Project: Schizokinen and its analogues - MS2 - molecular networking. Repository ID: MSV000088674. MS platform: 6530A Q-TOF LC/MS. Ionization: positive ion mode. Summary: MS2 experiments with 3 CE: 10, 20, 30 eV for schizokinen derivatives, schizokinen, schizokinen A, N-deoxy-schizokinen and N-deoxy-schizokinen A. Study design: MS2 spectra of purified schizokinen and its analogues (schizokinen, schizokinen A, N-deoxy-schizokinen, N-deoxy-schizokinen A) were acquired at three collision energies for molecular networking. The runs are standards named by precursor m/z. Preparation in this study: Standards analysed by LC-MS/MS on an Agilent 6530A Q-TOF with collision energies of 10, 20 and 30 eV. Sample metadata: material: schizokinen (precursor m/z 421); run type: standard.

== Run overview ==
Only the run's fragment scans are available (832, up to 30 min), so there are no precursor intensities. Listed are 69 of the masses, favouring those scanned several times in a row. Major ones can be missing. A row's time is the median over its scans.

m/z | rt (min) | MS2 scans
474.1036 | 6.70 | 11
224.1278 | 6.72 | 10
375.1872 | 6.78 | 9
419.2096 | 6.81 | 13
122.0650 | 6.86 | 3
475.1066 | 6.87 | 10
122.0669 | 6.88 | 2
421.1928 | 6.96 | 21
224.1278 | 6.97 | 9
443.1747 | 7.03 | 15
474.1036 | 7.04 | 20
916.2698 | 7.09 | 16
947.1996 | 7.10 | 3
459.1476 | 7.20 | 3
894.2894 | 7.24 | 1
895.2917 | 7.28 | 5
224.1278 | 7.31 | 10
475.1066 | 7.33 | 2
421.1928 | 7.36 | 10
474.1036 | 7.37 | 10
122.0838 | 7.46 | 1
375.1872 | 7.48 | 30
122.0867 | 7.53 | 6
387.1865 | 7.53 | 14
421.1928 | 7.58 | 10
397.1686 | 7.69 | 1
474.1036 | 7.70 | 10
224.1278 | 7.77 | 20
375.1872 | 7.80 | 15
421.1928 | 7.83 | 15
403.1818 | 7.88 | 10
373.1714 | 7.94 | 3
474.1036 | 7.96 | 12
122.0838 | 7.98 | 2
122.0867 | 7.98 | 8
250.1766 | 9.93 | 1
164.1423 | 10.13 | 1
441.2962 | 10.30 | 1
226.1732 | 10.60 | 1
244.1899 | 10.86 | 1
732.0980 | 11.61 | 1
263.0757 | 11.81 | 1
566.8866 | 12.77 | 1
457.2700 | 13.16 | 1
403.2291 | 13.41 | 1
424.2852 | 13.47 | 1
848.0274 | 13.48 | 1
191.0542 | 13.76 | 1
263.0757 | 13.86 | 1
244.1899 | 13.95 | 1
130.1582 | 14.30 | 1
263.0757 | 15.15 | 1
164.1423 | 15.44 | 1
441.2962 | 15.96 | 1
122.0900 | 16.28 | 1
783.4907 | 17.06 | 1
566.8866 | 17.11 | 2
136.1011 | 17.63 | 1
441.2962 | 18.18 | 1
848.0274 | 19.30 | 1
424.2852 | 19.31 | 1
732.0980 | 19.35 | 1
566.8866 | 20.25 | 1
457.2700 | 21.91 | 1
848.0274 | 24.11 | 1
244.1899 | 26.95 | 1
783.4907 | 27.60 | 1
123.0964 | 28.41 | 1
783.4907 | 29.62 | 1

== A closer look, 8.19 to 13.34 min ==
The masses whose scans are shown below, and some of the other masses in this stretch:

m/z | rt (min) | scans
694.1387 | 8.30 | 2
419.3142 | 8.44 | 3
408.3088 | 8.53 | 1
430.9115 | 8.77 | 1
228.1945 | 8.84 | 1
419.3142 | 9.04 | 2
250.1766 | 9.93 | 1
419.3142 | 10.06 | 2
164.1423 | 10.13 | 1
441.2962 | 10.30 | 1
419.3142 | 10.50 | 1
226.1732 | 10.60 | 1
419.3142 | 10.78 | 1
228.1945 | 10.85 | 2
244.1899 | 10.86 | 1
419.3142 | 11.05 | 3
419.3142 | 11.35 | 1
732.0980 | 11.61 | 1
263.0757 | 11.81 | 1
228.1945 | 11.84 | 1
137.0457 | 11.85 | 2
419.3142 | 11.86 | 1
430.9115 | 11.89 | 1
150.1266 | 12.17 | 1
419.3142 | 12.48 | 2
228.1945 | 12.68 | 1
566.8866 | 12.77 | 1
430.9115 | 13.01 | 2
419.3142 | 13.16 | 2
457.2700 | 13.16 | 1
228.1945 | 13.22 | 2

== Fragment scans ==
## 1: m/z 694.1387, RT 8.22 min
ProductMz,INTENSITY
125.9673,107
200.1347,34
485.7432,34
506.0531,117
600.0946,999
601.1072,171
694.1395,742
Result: Tentative composition C36H31N3O6P3+. This scan alone may not settle the call.
Assigned peaks:
  600.0946 C30H25N3O5P3+ loss of C6H6O
  694.1395 C36H31N3O6P3+ (precursor)
Chance of each structure for C36H30N3O6P3 [M+H]+:
  c1ccc(OP2(Oc3ccccc3)=NP(Oc3ccccc3)(Oc3ccccc3)=NP(Oc3ccccc3)(Oc3ccccc3)=N2)cc1: 0.31
  none of these: 0.69

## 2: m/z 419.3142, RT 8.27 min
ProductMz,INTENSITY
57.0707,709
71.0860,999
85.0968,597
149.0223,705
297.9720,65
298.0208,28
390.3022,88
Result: Likely formula C26H42O4 ([M+H]+, ion C26H43O4+). This scan alone may not settle the call.
Assigned peaks:
  71.0860 C5H11+
  149.0223 C8H5O3+

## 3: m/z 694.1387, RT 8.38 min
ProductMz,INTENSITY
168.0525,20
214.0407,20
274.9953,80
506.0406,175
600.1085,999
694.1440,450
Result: Tentative composition C36H31N3O6P3+. This scan alone may not settle the call.

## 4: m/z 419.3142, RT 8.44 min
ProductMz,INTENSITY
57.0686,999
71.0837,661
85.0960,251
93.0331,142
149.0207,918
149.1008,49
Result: Tentative composition C26H43O4+. This spectrum alone may not be enough to confirm it. Some main peaks are unassigned, so the spectrum may be mixed.

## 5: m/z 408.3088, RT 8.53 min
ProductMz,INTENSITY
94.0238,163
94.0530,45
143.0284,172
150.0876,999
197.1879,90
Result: Candidate ion formulas, none certain: C24H42NO4+, score 0.10.

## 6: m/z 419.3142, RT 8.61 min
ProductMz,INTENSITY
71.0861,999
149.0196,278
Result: Likely formula C26H42O4 ([M+H]+, ion C26H43O4+). This scan alone may not settle the call.
Assigned peaks:
  71.0861 C5H11+

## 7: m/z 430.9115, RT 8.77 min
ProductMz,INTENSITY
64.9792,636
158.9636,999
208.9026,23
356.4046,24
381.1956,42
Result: Reads as salt cluster ion.

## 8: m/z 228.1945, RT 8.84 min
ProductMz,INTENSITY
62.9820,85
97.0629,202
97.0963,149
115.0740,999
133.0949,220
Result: Candidate ion formulas, none certain: C13H26NO2+, score 0.16.

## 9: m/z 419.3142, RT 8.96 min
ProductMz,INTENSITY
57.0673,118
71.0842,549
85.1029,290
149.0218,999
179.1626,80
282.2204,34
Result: Tentative composition C26H43O4+. This spectrum alone may not be enough to confirm it.
Assigned peaks:
  71.0842 C5H11+
  149.0218 C8H5O3+
Chance of each structure for C26H42O4 [M+H]+:
  Diisononyl phthalate, CC(C)CCCCCCOC(=O)c1ccccc1C(=O)OCCCCCCC(C)C: 0.22
  Maxacalcitol, C=C1C(=CC=C2CCCC3(C)C2CCC3C(C)OCCC(C)(C)O)CC(O)CC1O: 0.17
  Bis(3,5,5-trimethylhexyl) phthalate, CC(CCOC(=O)c1ccccc1C(=O)OCCC(C)CC(C)(C)C)CC(C)(C)C: 0.06
  Dinonyl phthalate, CCCCCCCCCOC(=O)c1ccccc1C(=O)OCCCCCCCCC: 0.05
  CC(C)CCCCCCCOC(=O)c1ccccc1C(=O)OCCCCCC(C)C: 0.03
  none of these: 0.47

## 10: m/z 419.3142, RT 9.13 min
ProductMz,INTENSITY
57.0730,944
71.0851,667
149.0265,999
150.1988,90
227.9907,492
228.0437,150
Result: Ion formula C26H43O4+; adduct and structure open. This scan alone may not settle the call. Some main peaks are unassigned, so the spectrum may be mixed.

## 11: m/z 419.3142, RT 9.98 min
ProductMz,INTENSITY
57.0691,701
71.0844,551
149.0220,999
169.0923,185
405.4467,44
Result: Likely formula C26H42O4 ([M+H]+, ion C26H43O4+). Likely class: Benzene and substituted derivatives.
Assigned peaks:
  57.0691 C4H9+
  71.0844 C5H11+
  149.0220 C8H5O3+

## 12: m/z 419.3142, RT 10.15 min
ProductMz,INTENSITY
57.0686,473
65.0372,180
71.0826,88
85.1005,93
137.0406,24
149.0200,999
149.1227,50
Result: Tentative composition C26H43O4+. This spectrum alone may not be enough to confirm it. Some main peaks are unassigned, so the spectrum may be mixed.

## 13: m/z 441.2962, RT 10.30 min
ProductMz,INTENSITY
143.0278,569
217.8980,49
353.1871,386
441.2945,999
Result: Tentative composition C26H42NaO4+. This ion alone may not settle the call.

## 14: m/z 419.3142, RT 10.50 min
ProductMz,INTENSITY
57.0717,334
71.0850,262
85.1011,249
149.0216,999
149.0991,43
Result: Tentative composition C26H43O4+. This spectrum alone may not be enough to confirm it.
Assigned peaks:
  71.0850 C5H11+
  85.1011 C6H13+
  149.0216 C8H5O3+

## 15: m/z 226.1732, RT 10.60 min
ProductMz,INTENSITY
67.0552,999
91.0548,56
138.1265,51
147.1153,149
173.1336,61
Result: Unassigned.

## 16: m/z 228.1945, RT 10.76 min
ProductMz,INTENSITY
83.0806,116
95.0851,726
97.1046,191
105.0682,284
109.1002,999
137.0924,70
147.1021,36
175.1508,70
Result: Tentative composition C13H26NO2+. This spectrum alone may not be enough to confirm it.
Assigned peaks:
  95.0851 C7H11+
  109.1002 C8H13+

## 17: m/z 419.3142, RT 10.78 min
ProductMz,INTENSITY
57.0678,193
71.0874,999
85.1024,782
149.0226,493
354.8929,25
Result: Ion formula C26H43O4+; adduct and structure open. This scan alone may not settle the call.

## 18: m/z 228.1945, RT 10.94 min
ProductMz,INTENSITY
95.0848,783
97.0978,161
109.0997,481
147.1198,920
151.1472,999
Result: By mass alone: 151.1472 C11H19+, 95.0848 C7H11+.

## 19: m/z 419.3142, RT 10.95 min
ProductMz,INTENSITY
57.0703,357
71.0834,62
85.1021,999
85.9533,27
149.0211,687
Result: Ion formula C26H43O4+; adduct and structure open.

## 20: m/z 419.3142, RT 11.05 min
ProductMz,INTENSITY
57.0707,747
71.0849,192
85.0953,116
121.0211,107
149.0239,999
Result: Likely formula C26H42O4 ([M+H]+, ion C26H43O4+).

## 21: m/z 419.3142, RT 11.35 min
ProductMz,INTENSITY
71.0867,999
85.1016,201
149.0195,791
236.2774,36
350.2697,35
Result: Likely Maxacalcitol, C=C1C(=CC=C2CCCC3(C)C2CCC3C(C)OCCC(C)(C)O)CC(O)CC1O (C26H42O4, [M+H]+).

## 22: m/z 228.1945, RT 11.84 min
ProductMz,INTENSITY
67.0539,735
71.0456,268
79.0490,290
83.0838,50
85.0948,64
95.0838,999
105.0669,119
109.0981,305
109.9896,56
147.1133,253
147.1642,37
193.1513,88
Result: Tentative composition C13H26NO2+. This spectrum alone may not be enough to confirm it. Some main peaks are unassigned, so the spectrum may be mixed.

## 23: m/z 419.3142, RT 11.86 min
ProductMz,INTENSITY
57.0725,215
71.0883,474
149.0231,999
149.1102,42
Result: Tentative composition C26H43O4+. This spectrum alone may not be enough to confirm it.
Assigned peaks:
  149.0231 C8H5O3+

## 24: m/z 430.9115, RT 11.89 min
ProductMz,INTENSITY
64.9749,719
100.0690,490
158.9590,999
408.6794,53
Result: Reads as salt cluster ion.

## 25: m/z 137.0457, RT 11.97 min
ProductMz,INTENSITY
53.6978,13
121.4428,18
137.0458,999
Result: Tentative composition C5H5N4O+. This scan alone may not settle the call.

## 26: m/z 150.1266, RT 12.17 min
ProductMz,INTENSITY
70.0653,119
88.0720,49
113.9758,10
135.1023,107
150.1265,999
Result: Tentative composition C10H16N+. This spectrum alone may not be enough to confirm it.

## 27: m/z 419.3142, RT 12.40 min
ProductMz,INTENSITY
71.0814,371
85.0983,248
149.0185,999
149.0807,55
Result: Tentative composition C26H43O4+. This scan alone may not settle the call. Some main peaks are unassigned, so the spectrum may be mixed.

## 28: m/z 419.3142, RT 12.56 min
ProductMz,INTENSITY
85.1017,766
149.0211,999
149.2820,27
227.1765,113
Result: Ion formula C26H43O4+; adduct and structure open. Some main peaks are unassigned, so the spectrum may be mixed.

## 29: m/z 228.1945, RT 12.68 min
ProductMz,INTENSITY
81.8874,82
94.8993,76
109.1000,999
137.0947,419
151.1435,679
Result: Tentative composition C13H26NO2+. This scan alone may not settle the call. Some main peaks are unassigned, so the spectrum may be mixed.

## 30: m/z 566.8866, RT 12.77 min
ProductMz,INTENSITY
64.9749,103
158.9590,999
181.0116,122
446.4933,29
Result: Reads as salt cluster ion.

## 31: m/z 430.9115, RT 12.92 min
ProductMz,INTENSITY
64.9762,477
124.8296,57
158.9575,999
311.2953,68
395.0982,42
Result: Reads as salt cluster ion.

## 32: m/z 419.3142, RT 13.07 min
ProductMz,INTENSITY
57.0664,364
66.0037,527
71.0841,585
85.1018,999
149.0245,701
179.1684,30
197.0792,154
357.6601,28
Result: Ion formula C26H43O4+; adduct and structure open. This scan alone may not settle the call.

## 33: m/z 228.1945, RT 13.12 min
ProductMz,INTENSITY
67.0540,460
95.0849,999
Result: Ion formula C13H26NO2+; adduct and structure open.
Assigned peaks:
  67.0540 C5H7+
  95.0849 C7H11+

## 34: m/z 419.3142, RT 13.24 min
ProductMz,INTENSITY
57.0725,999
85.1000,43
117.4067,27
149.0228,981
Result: Ion formula C26H43O4+; adduct and structure open. Some main peaks are unassigned, so the spectrum may be mixed.

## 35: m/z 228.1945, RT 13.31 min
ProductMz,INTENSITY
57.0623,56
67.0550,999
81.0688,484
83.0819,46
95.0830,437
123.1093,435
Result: Ion formula C13H26NO2+; adduct and structure open. This scan alone may not settle the call.

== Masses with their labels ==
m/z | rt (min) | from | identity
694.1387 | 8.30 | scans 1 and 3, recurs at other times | tentatively C36H31N3O6P3+ (perhaps background, or a peak's tail)
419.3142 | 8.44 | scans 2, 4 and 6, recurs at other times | probably C26H42O4 [M+H]+ (perhaps background, or a peak's tail)
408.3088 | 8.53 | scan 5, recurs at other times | not assigned (perhaps background, or a peak's tail)
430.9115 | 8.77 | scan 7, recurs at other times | probably a salt cluster ion (perhaps background, or a peak's tail)
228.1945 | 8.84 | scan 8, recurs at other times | not assigned (perhaps background, or a peak's tail)
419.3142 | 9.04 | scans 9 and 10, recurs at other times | tentatively C26H43O4+ (perhaps background, or a peak's tail)
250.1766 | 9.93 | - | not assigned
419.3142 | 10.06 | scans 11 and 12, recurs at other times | probably C26H42O4 [M+H]+ (perhaps background, or a peak's tail)
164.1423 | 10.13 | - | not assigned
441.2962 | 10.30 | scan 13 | tentatively C26H42NaO4+
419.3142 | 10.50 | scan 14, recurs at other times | tentatively C26H43O4+ (perhaps background, or a peak's tail)
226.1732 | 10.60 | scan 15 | not assigned
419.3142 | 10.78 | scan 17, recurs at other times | probably C26H43O4+ (perhaps background, or a peak's tail)
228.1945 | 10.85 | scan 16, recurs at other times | tentatively C13H26NO2+ (perhaps background, or a peak's tail)
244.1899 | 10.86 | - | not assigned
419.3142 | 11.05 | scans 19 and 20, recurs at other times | probably C26H42O4 [M+H]+ (perhaps background, or a peak's tail)
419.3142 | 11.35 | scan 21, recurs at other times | likely Maxacalcitol, C26H42O4 [M+H]+ (perhaps background, or a peak's tail)
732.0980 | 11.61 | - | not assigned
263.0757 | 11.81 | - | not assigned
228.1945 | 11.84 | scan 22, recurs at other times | tentatively C13H26NO2+ (the spectrum may be mixed) (perhaps background, or a peak's tail)
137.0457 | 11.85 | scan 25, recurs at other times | tentatively C5H5N4O+ (perhaps background, or a peak's tail)
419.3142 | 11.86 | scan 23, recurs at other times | tentatively C26H43O4+ (perhaps background, or a peak's tail)
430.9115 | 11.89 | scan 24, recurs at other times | probably a salt cluster ion (perhaps background, or a peak's tail)
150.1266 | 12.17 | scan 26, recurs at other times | tentatively C10H16N+ (perhaps background, or a peak's tail)
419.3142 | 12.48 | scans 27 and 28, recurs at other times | tentatively C26H43O4+ (the spectrum may be mixed) (perhaps background, or a peak's tail)
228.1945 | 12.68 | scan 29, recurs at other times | tentatively C13H26NO2+ (the spectrum may be mixed) (perhaps background, or a peak's tail)
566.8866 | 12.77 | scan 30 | probably a salt cluster ion
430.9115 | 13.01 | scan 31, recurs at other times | probably a salt cluster ion (perhaps background, or a peak's tail)
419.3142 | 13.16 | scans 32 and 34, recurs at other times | probably C26H43O4+ (perhaps background, or a peak's tail)
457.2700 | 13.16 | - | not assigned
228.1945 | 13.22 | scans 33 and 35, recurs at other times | C13H26NO2+ (perhaps background, or a peak's tail)